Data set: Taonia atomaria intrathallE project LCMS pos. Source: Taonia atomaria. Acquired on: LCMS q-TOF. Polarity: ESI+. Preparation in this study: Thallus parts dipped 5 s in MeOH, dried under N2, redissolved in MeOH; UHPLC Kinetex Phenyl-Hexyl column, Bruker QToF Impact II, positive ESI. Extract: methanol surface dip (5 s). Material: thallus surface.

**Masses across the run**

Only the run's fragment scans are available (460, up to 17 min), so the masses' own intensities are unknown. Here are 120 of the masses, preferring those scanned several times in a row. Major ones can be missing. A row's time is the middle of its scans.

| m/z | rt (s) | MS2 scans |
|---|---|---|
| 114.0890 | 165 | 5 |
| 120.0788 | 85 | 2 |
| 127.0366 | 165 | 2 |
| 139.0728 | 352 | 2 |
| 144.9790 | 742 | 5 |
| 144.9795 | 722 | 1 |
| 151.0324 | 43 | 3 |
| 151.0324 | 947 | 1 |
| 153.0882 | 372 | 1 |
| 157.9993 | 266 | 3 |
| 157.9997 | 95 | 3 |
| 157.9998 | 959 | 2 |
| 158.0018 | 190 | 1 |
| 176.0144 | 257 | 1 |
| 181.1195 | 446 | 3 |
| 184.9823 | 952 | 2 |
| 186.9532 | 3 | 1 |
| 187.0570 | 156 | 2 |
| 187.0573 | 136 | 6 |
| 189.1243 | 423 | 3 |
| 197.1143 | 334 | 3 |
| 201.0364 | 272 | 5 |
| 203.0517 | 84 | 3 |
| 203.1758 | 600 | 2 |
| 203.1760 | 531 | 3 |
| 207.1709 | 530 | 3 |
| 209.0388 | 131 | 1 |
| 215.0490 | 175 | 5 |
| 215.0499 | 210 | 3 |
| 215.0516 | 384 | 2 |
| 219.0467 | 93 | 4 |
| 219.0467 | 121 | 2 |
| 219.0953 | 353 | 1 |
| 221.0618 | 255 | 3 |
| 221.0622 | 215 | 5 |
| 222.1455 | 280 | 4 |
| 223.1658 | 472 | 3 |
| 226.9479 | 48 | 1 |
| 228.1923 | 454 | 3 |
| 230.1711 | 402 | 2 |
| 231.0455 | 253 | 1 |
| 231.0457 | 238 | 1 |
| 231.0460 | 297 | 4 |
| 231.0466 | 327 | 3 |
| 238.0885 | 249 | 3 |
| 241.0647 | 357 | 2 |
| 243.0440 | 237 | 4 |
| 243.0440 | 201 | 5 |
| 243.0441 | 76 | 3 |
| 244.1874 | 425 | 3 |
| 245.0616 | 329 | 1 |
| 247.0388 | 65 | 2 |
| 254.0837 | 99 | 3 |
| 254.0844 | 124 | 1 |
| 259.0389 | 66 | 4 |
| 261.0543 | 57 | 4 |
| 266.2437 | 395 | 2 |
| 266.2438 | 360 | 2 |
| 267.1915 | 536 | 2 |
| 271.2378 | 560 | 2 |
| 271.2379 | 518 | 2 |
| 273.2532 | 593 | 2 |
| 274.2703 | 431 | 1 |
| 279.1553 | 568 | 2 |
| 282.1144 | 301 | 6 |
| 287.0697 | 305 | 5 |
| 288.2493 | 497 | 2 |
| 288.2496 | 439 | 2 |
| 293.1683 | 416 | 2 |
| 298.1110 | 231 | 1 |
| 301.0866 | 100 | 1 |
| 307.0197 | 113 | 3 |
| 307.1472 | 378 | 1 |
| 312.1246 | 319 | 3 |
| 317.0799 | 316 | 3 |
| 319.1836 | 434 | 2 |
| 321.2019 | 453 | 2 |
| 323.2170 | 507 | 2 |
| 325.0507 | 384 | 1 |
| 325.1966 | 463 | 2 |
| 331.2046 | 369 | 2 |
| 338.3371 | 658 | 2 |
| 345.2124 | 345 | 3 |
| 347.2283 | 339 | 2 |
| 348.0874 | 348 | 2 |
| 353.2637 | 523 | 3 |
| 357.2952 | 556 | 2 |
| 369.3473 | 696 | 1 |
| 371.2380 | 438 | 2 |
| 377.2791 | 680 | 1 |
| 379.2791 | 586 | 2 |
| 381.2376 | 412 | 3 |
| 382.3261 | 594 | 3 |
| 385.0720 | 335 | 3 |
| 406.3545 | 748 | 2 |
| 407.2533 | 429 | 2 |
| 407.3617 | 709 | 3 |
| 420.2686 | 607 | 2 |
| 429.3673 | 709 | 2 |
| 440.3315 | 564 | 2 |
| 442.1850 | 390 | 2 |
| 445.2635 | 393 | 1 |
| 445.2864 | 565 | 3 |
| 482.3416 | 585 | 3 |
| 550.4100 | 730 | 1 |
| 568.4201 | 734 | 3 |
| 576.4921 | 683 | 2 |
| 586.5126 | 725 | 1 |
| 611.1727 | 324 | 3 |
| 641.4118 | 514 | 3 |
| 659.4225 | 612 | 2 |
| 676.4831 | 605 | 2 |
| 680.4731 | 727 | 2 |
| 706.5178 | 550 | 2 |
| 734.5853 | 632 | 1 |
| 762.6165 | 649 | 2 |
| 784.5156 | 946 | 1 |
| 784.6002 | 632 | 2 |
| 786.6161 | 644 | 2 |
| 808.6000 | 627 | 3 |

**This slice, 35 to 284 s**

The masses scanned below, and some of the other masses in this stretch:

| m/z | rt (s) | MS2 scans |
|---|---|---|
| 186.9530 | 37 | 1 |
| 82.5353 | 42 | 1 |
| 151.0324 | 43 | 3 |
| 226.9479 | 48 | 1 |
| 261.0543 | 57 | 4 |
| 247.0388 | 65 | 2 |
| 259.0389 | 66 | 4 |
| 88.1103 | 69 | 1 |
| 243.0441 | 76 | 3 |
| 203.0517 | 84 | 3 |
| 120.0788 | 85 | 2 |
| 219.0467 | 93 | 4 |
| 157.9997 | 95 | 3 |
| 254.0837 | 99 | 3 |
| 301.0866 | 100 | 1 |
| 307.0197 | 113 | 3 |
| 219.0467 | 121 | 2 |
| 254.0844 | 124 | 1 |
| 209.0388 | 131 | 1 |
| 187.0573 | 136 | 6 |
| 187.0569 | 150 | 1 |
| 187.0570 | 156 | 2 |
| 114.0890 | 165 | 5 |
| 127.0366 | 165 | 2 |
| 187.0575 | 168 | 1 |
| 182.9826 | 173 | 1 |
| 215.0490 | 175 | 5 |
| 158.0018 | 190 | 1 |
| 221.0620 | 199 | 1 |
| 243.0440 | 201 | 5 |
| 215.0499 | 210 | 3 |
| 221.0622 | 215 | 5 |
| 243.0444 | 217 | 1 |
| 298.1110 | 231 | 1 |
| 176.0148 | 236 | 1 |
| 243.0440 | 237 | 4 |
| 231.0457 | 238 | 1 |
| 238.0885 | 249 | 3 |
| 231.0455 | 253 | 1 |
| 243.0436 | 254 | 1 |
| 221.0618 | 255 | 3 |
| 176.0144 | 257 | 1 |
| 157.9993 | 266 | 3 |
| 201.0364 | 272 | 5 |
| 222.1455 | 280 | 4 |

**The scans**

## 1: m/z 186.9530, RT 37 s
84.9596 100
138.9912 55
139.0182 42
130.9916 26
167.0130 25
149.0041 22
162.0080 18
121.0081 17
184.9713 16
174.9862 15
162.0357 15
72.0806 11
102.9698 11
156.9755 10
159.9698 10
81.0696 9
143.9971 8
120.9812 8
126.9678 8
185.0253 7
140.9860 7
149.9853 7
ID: Probably not a sample metabolite as such: calcium adduct ion, CaC8H3OS+. Estimated probability 0.72.

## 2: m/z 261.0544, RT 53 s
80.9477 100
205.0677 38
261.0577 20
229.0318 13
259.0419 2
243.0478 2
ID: Likely formula C8H14O8 ([M+Na]+, ion C8H14NaO8+). Much of the strong signal is not assigned to this ion.

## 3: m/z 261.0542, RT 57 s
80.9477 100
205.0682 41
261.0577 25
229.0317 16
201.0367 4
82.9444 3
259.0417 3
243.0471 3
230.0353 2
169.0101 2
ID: Likely formula C8H14O8 ([M+Na]+, ion C8H14NaO8+). Much of the strong signal is not assigned to this ion.

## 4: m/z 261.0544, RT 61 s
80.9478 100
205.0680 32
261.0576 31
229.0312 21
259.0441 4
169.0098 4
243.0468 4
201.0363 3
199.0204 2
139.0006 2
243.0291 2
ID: Likely formula C8H14O8 ([M+Na]+, ion C8H14NaO8+). Much of the strong signal is not assigned to this ion.

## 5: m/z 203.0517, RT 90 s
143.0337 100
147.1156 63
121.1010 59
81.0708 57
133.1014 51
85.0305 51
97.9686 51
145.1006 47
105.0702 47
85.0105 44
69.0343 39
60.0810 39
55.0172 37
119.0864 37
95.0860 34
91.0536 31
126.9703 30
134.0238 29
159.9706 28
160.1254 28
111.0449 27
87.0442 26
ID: Tentative composition C8H11O6+. This spectrum alone may not be enough to confirm it. Much of the strong signal is not assigned to this ion.

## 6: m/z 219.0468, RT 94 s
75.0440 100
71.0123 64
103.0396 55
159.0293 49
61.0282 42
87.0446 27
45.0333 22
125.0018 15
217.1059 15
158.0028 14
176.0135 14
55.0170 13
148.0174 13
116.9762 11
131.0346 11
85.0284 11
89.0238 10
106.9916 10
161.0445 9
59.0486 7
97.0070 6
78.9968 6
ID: Likely formula C8H10O7 ([M+H]+, ion C8H11O7+). A better scan would help confirm this. Estimated probability 0.70.
Assigned peaks:
- 45.0333 C2H5O+ loss of C6H6O6
- 55.0170 C3H3O+ loss of C5H8O6
- 59.0486 C3H7O+ loss of C5H4O6
- 61.0282 C2H5O2+ loss of C6H6O5
- 71.0123 C3H3O2+ loss of C5H8O5
- 75.0440 C3H7O2+ loss of C5H4O5
- 85.0284 C4H5O2+ loss of C4H6O5
- 87.0446 C4H7O2+ loss of C4H4O5
- 89.0238 C3H5O3+ loss of C5H6O4
- 103.0396 C4H7O3+ loss of C4H4O4
- 131.0346 C5H7O4+ loss of C3H4O3
- 159.0293 C6H7O5+ loss of C2H4O2
- 161.0445 C6H9O5+ loss of C2H2O2

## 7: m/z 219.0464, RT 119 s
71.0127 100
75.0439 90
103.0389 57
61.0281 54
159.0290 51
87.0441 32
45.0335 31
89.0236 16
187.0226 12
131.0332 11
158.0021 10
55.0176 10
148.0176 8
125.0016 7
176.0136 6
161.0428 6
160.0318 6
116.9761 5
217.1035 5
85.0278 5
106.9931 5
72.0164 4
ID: Likely formula C8H10O7 ([M+H]+, ion C8H11O7+). Estimated probability 0.87.
Assigned peaks:
- 45.0335 C2H5O+ loss of C6H6O6
- 55.0176 C3H3O+ loss of C5H8O6
- 61.0281 C2H5O2+ loss of C6H6O5
- 71.0127 C3H3O2+ loss of C5H8O5
- 75.0439 C3H7O2+ loss of C5H4O5
- 85.0278 C4H5O2+ loss of C4H6O5
- 87.0441 C4H7O2+ loss of C4H4O5
- 89.0236 C3H5O3+ loss of C5H6O4
- 103.0389 C4H7O3+ loss of C4H4O4
- 131.0332 C5H7O4+ loss of C3H4O3
- 159.0290 C6H7O5+ loss of C2H4O2

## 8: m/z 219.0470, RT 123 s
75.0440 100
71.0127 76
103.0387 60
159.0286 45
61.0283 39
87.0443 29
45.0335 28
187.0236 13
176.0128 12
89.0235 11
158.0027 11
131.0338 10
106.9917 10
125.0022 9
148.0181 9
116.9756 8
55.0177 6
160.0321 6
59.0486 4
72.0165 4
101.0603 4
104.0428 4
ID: Likely formula C8H10O7 ([M+H]+, ion C8H11O7+). Estimated probability 0.86.
Assigned peaks:
- 45.0335 C2H5O+ loss of C6H6O6
- 55.0177 C3H3O+ loss of C5H8O6
- 61.0283 C2H5O2+ loss of C6H6O5
- 71.0127 C3H3O2+ loss of C5H8O5
- 75.0440 C3H7O2+ loss of C5H4O5
- 87.0443 C4H7O2+ loss of C4H4O5
- 89.0235 C3H5O3+ loss of C5H6O4
- 103.0387 C4H7O3+ loss of C4H4O4
- 131.0338 C5H7O4+ loss of C3H4O3
- 159.0286 C6H7O5+ loss of C2H4O2
- 187.0236 C7H7O6+ loss of CH4O

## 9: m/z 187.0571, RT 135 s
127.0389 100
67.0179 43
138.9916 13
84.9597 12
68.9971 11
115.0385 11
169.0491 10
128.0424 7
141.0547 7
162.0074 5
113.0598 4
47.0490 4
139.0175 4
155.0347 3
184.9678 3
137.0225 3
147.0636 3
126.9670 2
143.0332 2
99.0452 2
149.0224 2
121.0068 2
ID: Tentative composition C8H11O5+. A better scan would help confirm this. Estimated probability 0.75.
Assigned peaks:
- 67.0179 C4H3O+ loss of C4H8O4
- 68.9971 C3HO2+ loss of C5H10O3
- 115.0385 C5H7O3+ loss of C3H4O2
- 127.0389 C6H7O3+ loss of C2H4O2
- 141.0547 C7H9O3+ loss of CH2O2
- 169.0491 C8H9O4+ loss of H2O
Possible structures for C8H10O5 [M+H]+ (probability):
- methyl 2-(3-methoxy-5-oxo-2H-furan-2-yl)acetate, COC(=O)CC1OC(=O)C=C1OC 11%
- Kjellmanianone, COC(=O)C1(O)CC(OC)=CC1=O 6%
- COC(=O)C1CC(OC)=CC(=O)O1 (in silico) 3%
- other 80%

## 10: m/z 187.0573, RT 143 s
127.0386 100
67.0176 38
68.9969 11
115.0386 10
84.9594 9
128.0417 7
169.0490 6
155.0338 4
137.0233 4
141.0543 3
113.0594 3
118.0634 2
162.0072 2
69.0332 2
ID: Likely formula C8H10O5 ([M+H]+, ion C8H11O5+). A better scan would help confirm this. Estimated probability 0.76.
Assigned peaks:
- 67.0176 C4H3O+ loss of C4H8O4
- 68.9969 C3HO2+ loss of C5H10O3
- 115.0386 C5H7O3+ loss of C3H4O2
- 127.0386 C6H7O3+ loss of C2H4O2
- 169.0490 C8H9O4+ loss of H2O
Possible structures for C8H10O5 [M+H]+ (probability):
- methyl 2-(3-methoxy-5-oxo-2H-furan-2-yl)acetate, COC(=O)CC1OC(=O)C=C1OC 14%
- Kjellmanianone, COC(=O)C1(O)CC(OC)=CC1=O 8%
- COC(=O)C1CC(OC)=CC(=O)O1 (in silico) 3%
- methyl 2-(4-hydroxy-3-methyl-5-oxo-2H-furan-2-yl)acetate, COC(=O)CC1OC(=O)C(O)=C1C 3%
- other 72%

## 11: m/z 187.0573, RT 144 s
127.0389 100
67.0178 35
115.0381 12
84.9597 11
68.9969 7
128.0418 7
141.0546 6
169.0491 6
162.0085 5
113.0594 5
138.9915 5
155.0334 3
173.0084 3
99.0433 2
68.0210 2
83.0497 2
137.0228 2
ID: Likely formula C8H10O5 ([M+H]+, ion C8H11O5+). Estimated probability 0.89.
Assigned peaks:
- 67.0178 C4H3O+ loss of C4H8O4
- 68.9969 C3HO2+ loss of C5H10O3
- 113.0594 C6H9O2+ loss of C2H2O3
- 115.0381 C5H7O3+ loss of C3H4O2
- 127.0389 C6H7O3+ loss of C2H4O2
- 141.0546 C7H9O3+ loss of CH2O2
- 169.0491 C8H9O4+ loss of H2O
Possible structures for C8H10O5 [M+H]+ (probability):
- methyl 2-(3-methoxy-5-oxo-2H-furan-2-yl)acetate, COC(=O)CC1OC(=O)C=C1OC 17%
- Kjellmanianone, COC(=O)C1(O)CC(OC)=CC1=O 10%
- COC(=O)C1CC(OC)=CC(=O)O1 (in silico) 4%
- methyl 2-(4-hydroxy-3-methyl-5-oxo-2H-furan-2-yl)acetate, COC(=O)CC1OC(=O)C(O)=C1C 4%
- other 65%

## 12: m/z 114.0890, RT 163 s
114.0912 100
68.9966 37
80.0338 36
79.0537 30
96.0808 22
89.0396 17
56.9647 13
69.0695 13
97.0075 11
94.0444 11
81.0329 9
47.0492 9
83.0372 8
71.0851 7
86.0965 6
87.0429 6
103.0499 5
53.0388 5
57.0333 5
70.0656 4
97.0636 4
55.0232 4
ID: Ion formula C6H12NO+; adduct and structure open.

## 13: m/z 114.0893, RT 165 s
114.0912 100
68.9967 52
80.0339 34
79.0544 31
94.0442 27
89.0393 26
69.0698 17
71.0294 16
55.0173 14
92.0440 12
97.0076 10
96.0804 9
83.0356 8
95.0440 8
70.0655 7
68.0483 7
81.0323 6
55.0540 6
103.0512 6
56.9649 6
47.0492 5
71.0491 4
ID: Ion formula C6H12NO+; adduct and structure open. Much of the strong signal is not assigned to this ion.

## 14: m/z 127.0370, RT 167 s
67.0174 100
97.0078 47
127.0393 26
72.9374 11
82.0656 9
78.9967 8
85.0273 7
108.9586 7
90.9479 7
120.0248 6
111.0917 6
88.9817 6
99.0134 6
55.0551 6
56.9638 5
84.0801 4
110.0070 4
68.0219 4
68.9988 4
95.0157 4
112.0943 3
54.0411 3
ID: Tentative composition C6H7O3+. Estimated probability 0.69.
Assigned peaks:
- 55.0551 C4H7+ loss of C2O3
- 67.0174 C4H3O+ loss of C2H4O2
- 127.0393 precursor

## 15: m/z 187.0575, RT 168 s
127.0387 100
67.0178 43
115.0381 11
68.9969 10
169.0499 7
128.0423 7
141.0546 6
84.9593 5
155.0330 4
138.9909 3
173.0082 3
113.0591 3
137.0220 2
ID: Likely formula C8H10O5 ([M+H]+, ion C8H11O5+). Estimated probability 0.90.
Assigned peaks:
- 67.0178 C4H3O+ loss of C4H8O4
- 68.9969 C3HO2+ loss of C5H10O3
- 115.0381 C5H7O3+ loss of C3H4O2
- 127.0387 C6H7O3+ loss of C2H4O2
- 141.0546 C7H9O3+ loss of CH2O2
- 169.0499 C8H9O4+ loss of H2O
Possible structures for C8H10O5 [M+H]+ (probability):
- methyl 2-(3-methoxy-5-oxo-2H-furan-2-yl)acetate, COC(=O)CC1OC(=O)C=C1OC 17%
- Kjellmanianone, COC(=O)C1(O)CC(OC)=CC1=O 10%
- COC(=O)C1CC(OC)=CC(=O)O1 (in silico) 4%
- methyl 2-(4-hydroxy-3-methyl-5-oxo-2H-furan-2-yl)acetate, COC(=O)CC1OC(=O)C(O)=C1C 4%
- other 65%

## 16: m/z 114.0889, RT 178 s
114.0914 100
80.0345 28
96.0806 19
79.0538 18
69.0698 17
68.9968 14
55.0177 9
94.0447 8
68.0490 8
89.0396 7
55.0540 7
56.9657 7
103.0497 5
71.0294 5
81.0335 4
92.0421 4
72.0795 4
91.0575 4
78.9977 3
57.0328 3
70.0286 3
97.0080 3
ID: Ion formula C6H12NO+; adduct and structure open.

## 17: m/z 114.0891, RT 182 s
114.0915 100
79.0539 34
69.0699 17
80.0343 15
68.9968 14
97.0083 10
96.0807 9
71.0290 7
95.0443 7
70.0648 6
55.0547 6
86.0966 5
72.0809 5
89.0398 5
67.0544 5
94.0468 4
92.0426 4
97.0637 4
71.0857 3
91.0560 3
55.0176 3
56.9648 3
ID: Likely formula C6H11NO ([M+H]+, ion C6H12NO+). Estimated probability 0.70.
Assigned peaks:
- 55.0176 C3H3O+ loss of C3H9N
- 55.0547 C4H7+ loss of C2H5NO
- 67.0544 C5H7+ loss of CH5NO
- 69.0699 C5H9+ loss of CH3NO
- 70.0648 C4H8N+ loss of C2H4O
- 71.0857 C5H11+ loss of HNCO
- 72.0809 C4H10N+ loss of C2H2O
- 79.0539 C6H7+ loss of H2O + NH3
- 86.0966 C5H12N+ loss of CO
- 96.0807 C6H10N+ loss of H2O
- 114.0915 precursor

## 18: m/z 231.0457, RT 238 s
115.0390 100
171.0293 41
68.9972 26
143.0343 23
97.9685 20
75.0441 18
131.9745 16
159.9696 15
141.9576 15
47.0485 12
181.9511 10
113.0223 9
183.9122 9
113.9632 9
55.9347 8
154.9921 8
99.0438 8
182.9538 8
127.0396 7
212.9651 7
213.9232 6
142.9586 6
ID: Tentative composition C9H11O7+. This spectrum alone may not be enough to confirm it. Estimated probability 0.62.
Assigned peaks:
- 47.0485 C2H7O+ loss of C7H4O6
- 68.9972 C3HO2+ loss of C6H10O5
- 75.0441 C3H7O2+ loss of C6H4O5
- 99.0438 C5H7O2+ loss of C4H4O5
- 115.0390 C5H7O3+ loss of C4H4O4
- 127.0396 C6H7O3+ loss of C3H4O4
- 143.0343 C6H7O4+ loss of C3H4O3
- 171.0293 C7H7O5+ loss of C2H4O2

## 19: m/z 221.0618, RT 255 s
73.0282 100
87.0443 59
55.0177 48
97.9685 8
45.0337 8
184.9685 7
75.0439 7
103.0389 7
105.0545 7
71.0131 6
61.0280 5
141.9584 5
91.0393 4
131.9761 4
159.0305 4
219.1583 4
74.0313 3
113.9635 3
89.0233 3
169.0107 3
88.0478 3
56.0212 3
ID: Tentative composition C8H13O7+. A better scan would help confirm this. Estimated probability 0.68.
Assigned peaks:
- 45.0337 C2H5O+ loss of C6H8O6
- 55.0177 C3H3O+ loss of C5H10O6
- 61.0280 C2H5O2+ loss of C6H8O5
- 71.0131 C3H3O2+ loss of C5H10O5
- 73.0282 C3H5O2+ loss of C5H8O5
- 75.0439 C3H7O2+ loss of C5H6O5
- 87.0443 C4H7O2+ loss of C4H6O5
- 91.0393 C3H7O3+ loss of C5H6O4
- 103.0389 C4H7O3+ loss of C4H6O4
- 105.0545 C4H9O3+ loss of C4H4O4

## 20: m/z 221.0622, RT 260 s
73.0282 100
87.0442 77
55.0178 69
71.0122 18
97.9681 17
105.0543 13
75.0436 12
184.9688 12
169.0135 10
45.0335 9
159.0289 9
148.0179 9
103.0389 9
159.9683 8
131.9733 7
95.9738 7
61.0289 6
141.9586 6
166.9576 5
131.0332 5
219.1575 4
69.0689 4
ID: Tentative composition C8H13O7+. A better scan would help confirm this. Estimated probability 0.60.
Assigned peaks:
- 45.0335 C2H5O+ loss of C6H8O6
- 55.0178 C3H3O+ loss of C5H10O6
- 61.0289 C2H5O2+ loss of C6H8O5
- 71.0122 C3H3O2+ loss of C5H10O5
- 73.0282 C3H5O2+ loss of C5H8O5
- 75.0436 C3H7O2+ loss of C5H6O5
- 87.0442 C4H7O2+ loss of C4H6O5
- 103.0389 C4H7O3+ loss of C4H6O4
- 105.0543 C4H9O3+ loss of C4H4O4
- 131.0332 C5H7O4+ loss of C3H6O3
- 159.0289 C6H7O5+ loss of C2H6O2
- 169.0135 C7H5O5+

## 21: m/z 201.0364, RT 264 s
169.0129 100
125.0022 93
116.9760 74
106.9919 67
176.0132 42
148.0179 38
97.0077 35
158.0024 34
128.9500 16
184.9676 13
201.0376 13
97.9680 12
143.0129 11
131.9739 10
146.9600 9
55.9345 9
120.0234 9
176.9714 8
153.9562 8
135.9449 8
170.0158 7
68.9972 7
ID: Tentative composition C8H9O6+. This spectrum alone may not be enough to confirm it. Much of the strong signal is not assigned to this ion.

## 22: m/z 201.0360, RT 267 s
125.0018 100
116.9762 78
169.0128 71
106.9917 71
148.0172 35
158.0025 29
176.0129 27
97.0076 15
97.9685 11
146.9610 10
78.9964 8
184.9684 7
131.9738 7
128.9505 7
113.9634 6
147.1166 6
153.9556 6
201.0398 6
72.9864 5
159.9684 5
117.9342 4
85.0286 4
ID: Tentative composition C8H9O6+. This spectrum alone may not be enough to confirm it. Much of the strong signal is not assigned to this ion.

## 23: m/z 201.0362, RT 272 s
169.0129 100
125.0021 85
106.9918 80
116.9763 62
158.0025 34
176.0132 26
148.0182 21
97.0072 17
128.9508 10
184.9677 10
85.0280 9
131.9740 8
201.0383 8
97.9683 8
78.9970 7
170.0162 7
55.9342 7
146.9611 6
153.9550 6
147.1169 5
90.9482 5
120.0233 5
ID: Tentative composition C8H9O6+. This spectrum alone may not be enough to confirm it. Much of the strong signal is not assigned to this ion.

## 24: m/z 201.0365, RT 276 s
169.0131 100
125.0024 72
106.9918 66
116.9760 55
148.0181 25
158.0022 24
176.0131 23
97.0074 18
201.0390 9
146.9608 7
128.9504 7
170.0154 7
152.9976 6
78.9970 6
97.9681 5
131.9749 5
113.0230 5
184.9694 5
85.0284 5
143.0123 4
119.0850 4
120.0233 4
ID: Tentative composition C8H9O6+. This spectrum alone may not be enough to confirm it. Much of the strong signal is not assigned to this ion.

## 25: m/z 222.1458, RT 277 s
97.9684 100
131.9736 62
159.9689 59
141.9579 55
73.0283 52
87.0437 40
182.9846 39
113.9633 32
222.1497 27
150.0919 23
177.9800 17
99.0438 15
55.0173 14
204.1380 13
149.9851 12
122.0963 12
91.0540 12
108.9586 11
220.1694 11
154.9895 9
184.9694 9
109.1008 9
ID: Tentative composition C13H20NO2+. Much of the strong signal is not assigned to this ion.

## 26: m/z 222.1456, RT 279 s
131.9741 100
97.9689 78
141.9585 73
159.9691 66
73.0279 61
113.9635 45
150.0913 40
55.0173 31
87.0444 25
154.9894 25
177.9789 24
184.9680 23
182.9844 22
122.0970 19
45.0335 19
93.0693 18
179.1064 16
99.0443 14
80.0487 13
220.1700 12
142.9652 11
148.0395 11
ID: Tentative composition C13H20NO2+. Much of the strong signal is not assigned to this ion.

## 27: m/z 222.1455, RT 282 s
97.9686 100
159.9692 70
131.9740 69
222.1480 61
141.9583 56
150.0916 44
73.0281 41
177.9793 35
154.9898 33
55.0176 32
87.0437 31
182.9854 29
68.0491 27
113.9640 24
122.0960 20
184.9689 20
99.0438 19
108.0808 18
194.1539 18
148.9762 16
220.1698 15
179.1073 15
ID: Tentative composition C13H20NO2+. Much of the strong signal is not assigned to this ion.

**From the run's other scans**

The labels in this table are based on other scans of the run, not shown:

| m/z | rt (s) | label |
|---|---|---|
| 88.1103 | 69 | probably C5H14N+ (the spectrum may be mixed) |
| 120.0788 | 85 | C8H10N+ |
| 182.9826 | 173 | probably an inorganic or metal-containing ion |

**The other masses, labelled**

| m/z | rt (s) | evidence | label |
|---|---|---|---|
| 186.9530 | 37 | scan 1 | probably a calcium adduct ion |
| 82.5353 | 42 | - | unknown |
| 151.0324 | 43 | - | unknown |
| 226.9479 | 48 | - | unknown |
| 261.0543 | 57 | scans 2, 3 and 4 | probably C8H14O8 [M+Na]+ (the spectrum may be mixed) |
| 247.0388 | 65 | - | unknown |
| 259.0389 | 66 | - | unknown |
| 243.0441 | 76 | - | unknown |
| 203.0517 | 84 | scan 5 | tentatively C8H11O6+ (the spectrum may be mixed) |
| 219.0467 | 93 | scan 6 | probably C8H10O7 [M+H]+ |
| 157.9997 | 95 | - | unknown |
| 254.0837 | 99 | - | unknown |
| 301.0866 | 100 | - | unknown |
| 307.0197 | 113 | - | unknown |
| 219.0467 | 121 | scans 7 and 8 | probably C8H10O7 [M+H]+ |
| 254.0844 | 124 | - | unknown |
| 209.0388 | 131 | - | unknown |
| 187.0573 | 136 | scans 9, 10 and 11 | probably C8H10O5 [M+H]+ |
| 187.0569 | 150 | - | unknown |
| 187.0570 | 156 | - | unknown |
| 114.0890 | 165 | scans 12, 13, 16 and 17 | probably C6H11NO [M+H]+ |
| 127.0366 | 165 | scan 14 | tentatively C6H7O3+ |
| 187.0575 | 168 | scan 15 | probably C8H10O5 [M+H]+ |
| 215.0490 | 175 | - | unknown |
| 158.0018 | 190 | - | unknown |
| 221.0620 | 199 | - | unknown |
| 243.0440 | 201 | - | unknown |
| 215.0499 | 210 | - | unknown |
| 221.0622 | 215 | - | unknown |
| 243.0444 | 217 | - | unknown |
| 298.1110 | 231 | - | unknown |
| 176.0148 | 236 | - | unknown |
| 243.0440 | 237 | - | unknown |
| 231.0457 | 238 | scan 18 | tentatively C9H11O7+ |
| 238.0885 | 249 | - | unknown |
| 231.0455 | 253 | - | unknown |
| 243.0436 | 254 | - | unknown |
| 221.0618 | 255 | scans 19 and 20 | tentatively C8H13O7+ |
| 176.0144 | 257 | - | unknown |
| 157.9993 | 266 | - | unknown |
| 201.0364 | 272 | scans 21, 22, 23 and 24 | tentatively C8H9O6+ (the spectrum may be mixed) |
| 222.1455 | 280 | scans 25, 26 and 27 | tentatively C13H20NO2+ (the spectrum may be mixed) |